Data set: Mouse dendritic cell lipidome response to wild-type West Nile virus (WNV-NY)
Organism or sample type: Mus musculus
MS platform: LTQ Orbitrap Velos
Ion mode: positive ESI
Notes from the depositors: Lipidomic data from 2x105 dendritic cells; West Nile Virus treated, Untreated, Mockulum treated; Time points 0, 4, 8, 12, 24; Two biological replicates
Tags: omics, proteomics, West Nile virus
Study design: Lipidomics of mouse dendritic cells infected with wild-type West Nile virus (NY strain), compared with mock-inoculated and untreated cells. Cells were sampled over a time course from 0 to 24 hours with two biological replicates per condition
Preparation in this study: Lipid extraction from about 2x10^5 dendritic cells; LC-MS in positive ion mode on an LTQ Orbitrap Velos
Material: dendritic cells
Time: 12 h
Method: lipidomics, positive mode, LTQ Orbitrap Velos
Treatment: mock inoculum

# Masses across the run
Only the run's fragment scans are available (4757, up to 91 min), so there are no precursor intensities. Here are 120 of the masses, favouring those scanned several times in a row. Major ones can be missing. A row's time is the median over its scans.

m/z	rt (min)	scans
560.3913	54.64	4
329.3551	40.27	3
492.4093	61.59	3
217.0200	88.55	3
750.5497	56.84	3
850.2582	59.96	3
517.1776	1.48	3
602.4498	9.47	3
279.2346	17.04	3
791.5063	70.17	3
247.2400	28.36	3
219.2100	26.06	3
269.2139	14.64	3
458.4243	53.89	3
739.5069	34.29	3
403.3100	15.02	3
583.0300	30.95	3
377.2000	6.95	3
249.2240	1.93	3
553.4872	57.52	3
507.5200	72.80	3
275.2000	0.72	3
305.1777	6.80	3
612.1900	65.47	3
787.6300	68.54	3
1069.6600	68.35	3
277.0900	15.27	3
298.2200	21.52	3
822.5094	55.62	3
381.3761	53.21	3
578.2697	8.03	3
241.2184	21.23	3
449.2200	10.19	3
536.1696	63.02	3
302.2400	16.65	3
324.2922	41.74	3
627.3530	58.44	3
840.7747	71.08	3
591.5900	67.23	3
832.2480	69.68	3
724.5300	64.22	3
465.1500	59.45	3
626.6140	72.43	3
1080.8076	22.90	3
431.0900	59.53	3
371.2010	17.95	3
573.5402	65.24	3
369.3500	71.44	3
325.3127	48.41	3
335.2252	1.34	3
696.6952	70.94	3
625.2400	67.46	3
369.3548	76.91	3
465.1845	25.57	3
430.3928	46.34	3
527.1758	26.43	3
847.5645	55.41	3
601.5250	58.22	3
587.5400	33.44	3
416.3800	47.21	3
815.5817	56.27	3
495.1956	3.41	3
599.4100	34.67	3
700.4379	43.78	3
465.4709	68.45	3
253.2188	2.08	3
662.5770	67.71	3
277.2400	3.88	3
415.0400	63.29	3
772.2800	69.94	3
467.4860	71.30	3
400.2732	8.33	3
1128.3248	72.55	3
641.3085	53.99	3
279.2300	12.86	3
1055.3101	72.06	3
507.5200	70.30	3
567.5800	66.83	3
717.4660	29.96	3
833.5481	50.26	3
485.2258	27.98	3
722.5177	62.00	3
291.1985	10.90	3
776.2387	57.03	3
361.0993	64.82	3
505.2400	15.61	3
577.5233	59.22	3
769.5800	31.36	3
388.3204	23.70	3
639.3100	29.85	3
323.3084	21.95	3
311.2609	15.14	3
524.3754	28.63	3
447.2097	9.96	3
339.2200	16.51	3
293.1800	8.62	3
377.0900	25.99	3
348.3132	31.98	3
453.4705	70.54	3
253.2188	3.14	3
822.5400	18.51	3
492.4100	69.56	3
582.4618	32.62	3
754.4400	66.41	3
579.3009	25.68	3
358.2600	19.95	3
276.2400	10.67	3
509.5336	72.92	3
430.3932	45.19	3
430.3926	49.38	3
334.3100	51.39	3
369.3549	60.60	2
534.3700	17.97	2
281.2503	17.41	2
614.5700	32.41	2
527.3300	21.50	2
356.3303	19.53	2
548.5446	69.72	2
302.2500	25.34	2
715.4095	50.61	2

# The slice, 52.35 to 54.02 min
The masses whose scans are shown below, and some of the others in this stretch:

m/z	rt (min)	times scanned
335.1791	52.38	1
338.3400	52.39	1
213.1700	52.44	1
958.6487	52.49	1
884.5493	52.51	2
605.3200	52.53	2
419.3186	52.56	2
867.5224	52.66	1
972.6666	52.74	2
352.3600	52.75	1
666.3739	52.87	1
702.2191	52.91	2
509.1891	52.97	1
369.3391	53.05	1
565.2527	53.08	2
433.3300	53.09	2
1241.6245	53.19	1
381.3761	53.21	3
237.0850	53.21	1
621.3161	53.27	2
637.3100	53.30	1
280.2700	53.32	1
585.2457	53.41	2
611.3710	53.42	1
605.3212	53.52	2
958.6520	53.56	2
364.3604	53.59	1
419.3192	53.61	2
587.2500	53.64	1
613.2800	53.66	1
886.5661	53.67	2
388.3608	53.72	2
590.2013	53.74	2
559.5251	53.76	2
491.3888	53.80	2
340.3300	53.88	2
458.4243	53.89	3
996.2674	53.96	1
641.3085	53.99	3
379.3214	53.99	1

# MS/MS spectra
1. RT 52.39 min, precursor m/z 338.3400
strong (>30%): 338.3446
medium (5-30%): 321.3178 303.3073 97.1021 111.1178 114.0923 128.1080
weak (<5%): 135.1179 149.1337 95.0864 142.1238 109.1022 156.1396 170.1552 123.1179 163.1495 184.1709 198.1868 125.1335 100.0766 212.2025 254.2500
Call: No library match. No confident formula. Low-mass fragments fit 135.1179 C10H15+, 128.1080 C7H14NO+, 125.1335 C9H17+, 123.1179 C9H15+, 114.0923 C6H12NO+, 111.1178 C8H15+, 109.1022 C8H13+, 100.0766 C5H10NO+, 97.1021 C7H13+, 95.0864 C7H11+.

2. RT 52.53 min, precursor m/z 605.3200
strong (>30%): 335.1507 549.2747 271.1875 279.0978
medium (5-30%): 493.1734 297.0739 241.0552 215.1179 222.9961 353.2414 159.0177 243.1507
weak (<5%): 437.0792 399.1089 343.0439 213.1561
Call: The ion is C33H51O6P2+. A better scan would help confirm this.

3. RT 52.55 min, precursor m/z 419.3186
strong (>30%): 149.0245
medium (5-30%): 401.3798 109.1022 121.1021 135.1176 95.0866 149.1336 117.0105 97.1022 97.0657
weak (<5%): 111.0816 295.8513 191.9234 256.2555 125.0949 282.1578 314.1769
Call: C26H43O4+; most likely C26H42O4 as [M+H]+. No structure assigned. Confidence 0.79. Class: Benzene and substituted derivatives.
Peaks: 95.0866 C7H11+ | 97.0657 C6H9O+ | 97.1022 C7H13+ | 109.1022 C8H13+ | 111.0816 C7H11O+ | 121.1021 C9H13+ | 135.1176 C10H15+ | 149.0245 C8H5O3+ | 149.1336 C11H17+

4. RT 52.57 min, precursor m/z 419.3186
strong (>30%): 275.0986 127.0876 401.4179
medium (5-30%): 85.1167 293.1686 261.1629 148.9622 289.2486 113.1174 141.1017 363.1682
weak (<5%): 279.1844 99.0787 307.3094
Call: Best ion formula, uncertain: C26H43O4+. A better scan would help confirm this. Some main peaks are unassigned, so the spectrum may be mixed.

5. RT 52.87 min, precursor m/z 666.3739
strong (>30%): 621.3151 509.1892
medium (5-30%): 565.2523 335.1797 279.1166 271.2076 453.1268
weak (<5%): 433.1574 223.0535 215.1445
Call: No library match. Tentative formulas, best first: C35H58NO7P2+ 0.50. Top candidate: [M+H]+ of C35H57NO7P2. Assuming C35H58NO7P2+: assigned product ions: 621.3151 C33H51O7P2+, 565.2523 C29H43O7P2+, 509.1892 C25H35O7P2+, 453.1268 C21H27O7P2+, 433.1574 C19H31O7P2+, 335.1797 C19H28O3P+, 279.1166 C15H20O3P+, 271.2076 C19H27O+. Neutral losses: C2H7N to 621.3151.

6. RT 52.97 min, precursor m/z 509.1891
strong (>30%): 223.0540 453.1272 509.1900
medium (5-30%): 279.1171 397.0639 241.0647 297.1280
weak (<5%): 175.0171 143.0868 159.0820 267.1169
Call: Reads as metal adduct ion. Confidence 0.66.

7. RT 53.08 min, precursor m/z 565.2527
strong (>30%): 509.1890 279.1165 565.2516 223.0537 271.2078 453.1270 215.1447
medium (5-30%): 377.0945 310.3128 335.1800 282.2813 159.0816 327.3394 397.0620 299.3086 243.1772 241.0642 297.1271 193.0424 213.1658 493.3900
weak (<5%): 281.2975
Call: Best ion formula, uncertain: C29H43O7P2+. Confidence 0.58.
Peaks: 159.0816 C11H11O+ | 213.1658 C16H21+ | 215.1447 C15H19O+ | 223.0537 C11H12O3P+ | 241.0642 C11H14O4P+ | 243.1772 C17H23O+ | 271.2078 C19H27O+ | 279.1165 C15H20O3P+ | 297.1271 C15H22O4P+ | 335.1800 C19H28O3P+ | 377.0945 C15H23O7P2+ (C14H20 lost) | 397.0620 C17H19O7P2+ (C12H24 lost) | 453.1270 C21H27O7P2+ (C8H16 lost) | 509.1890 C25H35O7P2+ (C4H8 lost) | 565.2516 C29H43O7P2+ (precursor)

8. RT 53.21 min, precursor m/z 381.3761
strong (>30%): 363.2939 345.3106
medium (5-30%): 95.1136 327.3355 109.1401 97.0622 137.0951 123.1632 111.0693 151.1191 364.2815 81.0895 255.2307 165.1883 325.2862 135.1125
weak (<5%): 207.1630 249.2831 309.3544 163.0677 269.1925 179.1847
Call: The ion is C25H49O2+. A better scan would help confirm this.

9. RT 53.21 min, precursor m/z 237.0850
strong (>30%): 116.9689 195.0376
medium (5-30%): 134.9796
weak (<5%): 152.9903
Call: Reads as calcium adduct ion (CaC8H21O3S+). Confidence 0.93.

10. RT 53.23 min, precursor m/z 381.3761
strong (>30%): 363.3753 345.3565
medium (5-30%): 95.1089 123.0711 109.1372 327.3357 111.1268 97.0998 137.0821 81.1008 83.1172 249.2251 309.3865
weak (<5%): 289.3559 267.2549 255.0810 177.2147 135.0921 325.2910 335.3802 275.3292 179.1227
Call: The ion is C25H49O2+. A better scan would help confirm this.

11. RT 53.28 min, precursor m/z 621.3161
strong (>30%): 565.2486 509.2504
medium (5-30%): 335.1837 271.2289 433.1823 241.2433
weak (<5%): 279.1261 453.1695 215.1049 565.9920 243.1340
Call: The ion is C33H51O7P2+. A better scan would help confirm this.

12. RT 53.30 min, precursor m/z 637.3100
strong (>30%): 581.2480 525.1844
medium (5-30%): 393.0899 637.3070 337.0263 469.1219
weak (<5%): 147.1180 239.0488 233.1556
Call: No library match. Tentative formulas, best first: C27H50NaO15+ 0.72; C29H49O15+ 0.17. Top candidate: [M+Na]+ of C27H50O15. Assuming C27H50NaO15+: fragments: 581.2480 C23H42NaO15+, 525.1844 C19H34NaO15+, 469.1219 C15H26NaO15+, 393.0899 C11H21O15+. Neutral losses: C4H8 to 581.2480.

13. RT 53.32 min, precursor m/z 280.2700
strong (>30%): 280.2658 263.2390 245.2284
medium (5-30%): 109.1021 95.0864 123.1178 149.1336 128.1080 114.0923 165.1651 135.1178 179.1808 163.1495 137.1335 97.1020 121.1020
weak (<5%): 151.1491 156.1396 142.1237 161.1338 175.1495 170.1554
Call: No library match. No confident formula.

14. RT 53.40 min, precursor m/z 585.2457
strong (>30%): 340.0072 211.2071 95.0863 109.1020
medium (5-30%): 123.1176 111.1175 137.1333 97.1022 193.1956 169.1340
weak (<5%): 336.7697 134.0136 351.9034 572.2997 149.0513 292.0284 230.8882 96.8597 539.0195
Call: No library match. No confident formula. Low-mass fragments fit 137.1333 C10H17+, 123.1176 C9H15+, 111.1175 C8H15+, 109.1020 C8H13+, 97.1022 C7H13+, 95.0863 C7H11+.

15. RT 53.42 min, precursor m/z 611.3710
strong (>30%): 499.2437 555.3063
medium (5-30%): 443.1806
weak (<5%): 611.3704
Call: Best ion formula, uncertain: C40H52O3P+. Confidence 0.66.
Peaks: 443.1806 C28H28O3P+ (C12H24 lost) | 499.2437 C32H36O3P+ (C8H16 lost) | 555.3063 C36H44O3P+ (C4H8 lost) | 611.3704 C40H52O3P+ (precursor)
Ranked candidates for C40H51O3P [M+H]+: CC(C)(C)c1ccc(OP(Oc2ccc(-c3ccccc3)cc2)Oc2ccc(C(C)(C)C)cc2C(C)(C)C)c(C(C)(C)C)c1 (in silico) (10%) | not listed (90%)

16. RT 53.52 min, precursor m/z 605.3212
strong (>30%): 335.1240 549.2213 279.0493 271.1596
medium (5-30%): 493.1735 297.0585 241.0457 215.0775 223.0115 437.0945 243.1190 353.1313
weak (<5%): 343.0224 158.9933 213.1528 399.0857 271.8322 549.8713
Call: The ion is C33H51O6P2+. A better scan would help confirm this. Some main peaks are unassigned, so the spectrum may be mixed.

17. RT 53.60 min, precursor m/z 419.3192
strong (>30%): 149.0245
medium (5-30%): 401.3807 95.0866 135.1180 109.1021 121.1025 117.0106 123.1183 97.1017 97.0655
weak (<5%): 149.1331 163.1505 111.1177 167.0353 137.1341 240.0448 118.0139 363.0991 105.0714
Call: [M+H]+ of C26H42O4; a weak lead is Octyl decyl phthalate, CCCCCCCCCCOC(=O)c1ccccc1C(=O)OCCCCCCCC or something close to it. Confidence 0.50. Class: Benzene and substituted derivatives.
Peaks: 95.0866 C7H11+ | 97.0655 C6H9O+ | 97.1017 C7H13+ | 109.1021 C8H13+ | 121.1025 C9H13+ | 123.1183 C9H15+ | 135.1180 C10H15+ | 149.0245 C8H5O3+ | 149.1331 C11H17+
Ranked candidates for C26H42O4 [M+H]+: Octyl decyl phthalate, CCCCCCCCCCOC(=O)c1ccccc1C(=O)OCCCCCCCC (5%) | Dinonyl phthalate, CCCCCCCCCOC(=O)c1ccccc1C(=O)OCCCCCCCCC (4%) | Diisononyl phthalate, CC(C)CCCCCCOC(=O)c1ccccc1C(=O)OCCCCCCC(C)C (4%) | 2-O-dodecyl 1-O-hexyl benzene-1,2-dicarboxylate, CCCCCCCCCCCCOC(=O)c1ccccc1C(=O)OCCCCCC (3%) | 1-O-dodecyl 2-O-(4-methylpentyl) benzene-1,2-dicarboxylate, CCCCCCCCCCCCOC(=O)c1ccccc1C(=O)OCCCC(C)C (3%) | not listed (81%)

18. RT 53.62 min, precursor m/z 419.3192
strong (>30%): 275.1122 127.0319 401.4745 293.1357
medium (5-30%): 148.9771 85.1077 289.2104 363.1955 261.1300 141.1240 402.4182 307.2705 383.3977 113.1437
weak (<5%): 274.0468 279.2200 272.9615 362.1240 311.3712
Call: Best ion formula, uncertain: C26H43O4+. A better scan would help confirm this. Some main peaks are unassigned, so the spectrum may be mixed.

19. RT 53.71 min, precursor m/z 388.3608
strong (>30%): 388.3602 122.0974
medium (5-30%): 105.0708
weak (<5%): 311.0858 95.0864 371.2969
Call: C26H46NO+; most likely C26H45NO as [M+H]+. No structure assigned. Confidence 0.98. Class: Fatty Acyls.
Peaks: 105.0708 C8H9+ | 122.0974 C8H12N+ | 388.3602 C26H46NO+ (precursor)
Ranked candidates for C26H45NO [M+H]+: N-(2-phenylethyl)octadecanamide, CCCCCCCCCCCCCCCCCC(=O)NCCc1ccccc1 (in silico) (17%) | not listed (83%)

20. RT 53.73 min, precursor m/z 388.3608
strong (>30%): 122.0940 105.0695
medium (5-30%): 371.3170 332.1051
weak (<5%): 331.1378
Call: Best ion formula, uncertain: C26H46NO+.

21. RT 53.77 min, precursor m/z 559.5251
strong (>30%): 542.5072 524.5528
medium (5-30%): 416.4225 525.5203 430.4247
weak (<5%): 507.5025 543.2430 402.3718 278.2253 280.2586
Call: Best ion formula, uncertain: C36H67N2O2+. A better scan would help confirm this. Some main peaks are unassigned, so the spectrum may be mixed.

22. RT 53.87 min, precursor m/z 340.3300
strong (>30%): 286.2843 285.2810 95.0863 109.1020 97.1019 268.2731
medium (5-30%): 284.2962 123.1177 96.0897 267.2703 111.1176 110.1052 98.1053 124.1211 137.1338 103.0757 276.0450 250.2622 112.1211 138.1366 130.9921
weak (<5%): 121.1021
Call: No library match. No confident formula. Low-mass fragments fit 137.1338 C10H17+, 123.1177 C9H15+, 111.1176 C8H15+, 109.1020 C8H13+, 97.1019 C7H13+, 95.0863 C7H11+.

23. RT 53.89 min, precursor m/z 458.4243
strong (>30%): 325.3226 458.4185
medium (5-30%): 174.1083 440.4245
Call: The ion is C27H56NO4+. A better scan would help confirm this. Some main peaks are unassigned, so the spectrum may be mixed.

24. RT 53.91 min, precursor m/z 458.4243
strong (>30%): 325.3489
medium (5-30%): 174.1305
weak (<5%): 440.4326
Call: Best ion formula, uncertain: C27H56NO4+. Confidence 0.76.
Peaks: 325.3489 C22H45O+ (C5H11NO3 lost)

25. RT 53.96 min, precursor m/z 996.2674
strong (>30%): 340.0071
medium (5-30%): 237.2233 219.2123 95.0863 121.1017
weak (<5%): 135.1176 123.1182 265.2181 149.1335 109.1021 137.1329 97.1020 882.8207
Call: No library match. No confident formula. Low-mass fragments fit 121.1017 C9H13+, 95.0863 C7H11+.

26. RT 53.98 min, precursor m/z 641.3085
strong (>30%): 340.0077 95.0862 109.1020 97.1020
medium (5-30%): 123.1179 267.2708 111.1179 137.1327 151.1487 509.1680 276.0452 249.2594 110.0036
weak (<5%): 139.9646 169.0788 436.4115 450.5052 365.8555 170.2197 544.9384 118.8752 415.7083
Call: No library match. No confident formula. Low-mass fragments fit 151.1487 C11H19+, 123.1179 C9H15+, 111.1179 C8H15+, 109.1020 C8H13+, 97.1020 C7H13+, 95.0862 C7H11+.

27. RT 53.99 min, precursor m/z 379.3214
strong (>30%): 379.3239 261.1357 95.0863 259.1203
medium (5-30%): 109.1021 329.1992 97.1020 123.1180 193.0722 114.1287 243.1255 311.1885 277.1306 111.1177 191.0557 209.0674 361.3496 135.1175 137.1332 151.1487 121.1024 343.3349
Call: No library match. No confident formula. Low-mass fragments fit 137.1332 C10H17+, 135.1175 C10H15+, 123.1180 C9H15+, 121.1024 C9H13+, 114.1287 C7H16N+, 111.1177 C8H15+, 109.1021 C8H13+, 97.1020 C7H13+, 95.0863 C7H11+.

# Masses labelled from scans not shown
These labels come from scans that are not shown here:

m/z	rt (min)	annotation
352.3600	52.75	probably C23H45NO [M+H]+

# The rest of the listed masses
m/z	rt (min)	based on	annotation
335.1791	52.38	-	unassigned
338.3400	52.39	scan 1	unassigned
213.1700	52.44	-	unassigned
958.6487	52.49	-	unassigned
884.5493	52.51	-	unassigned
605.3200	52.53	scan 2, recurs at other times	probably C33H51O6P2+ (perhaps background, or a peak's tail)
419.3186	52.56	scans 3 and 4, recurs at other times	probably C26H42O4 [M+H]+ (perhaps background, or a peak's tail)
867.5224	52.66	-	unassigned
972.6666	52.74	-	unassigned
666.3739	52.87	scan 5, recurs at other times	unassigned (perhaps background, or a peak's tail)
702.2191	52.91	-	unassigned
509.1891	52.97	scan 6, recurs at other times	probably a metal adduct ion (perhaps background, or a peak's tail)
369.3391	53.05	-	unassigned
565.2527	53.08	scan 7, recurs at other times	tentatively C29H43O7P2+ (perhaps background, or a peak's tail)
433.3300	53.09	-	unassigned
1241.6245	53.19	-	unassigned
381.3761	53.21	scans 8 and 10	probably C25H49O2+
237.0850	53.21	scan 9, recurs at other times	probably a calcium adduct ion (perhaps background, or a peak's tail)
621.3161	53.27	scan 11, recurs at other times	probably C33H51O7P2+ (perhaps background, or a peak's tail)
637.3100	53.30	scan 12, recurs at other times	unassigned (perhaps background, or a peak's tail)
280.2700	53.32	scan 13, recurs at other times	unassigned (perhaps background, or a peak's tail)
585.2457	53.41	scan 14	unassigned
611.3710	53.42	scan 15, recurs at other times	tentatively C40H52O3P+ (perhaps background, or a peak's tail)
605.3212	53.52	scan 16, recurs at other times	probably C33H51O6P2+ (the spectrum may be mixed) (perhaps background, or a peak's tail)
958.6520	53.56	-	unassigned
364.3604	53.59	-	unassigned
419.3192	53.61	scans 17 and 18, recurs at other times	tentatively Octyl decyl phthalate or an isomer, C26H42O4 [M+H]+, usually a lab contaminant (perhaps background, or a peak's tail)
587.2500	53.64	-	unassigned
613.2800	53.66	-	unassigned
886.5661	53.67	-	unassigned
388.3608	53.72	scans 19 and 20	probably C26H45NO [M+H]+
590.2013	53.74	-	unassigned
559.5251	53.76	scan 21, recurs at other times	tentatively C36H67N2O2+ (the spectrum may be mixed) (perhaps background, or a peak's tail)
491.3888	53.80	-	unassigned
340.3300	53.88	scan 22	unassigned
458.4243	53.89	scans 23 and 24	probably C27H56NO4+ (the spectrum may be mixed)
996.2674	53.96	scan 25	unassigned
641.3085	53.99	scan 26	unassigned
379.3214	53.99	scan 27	unassigned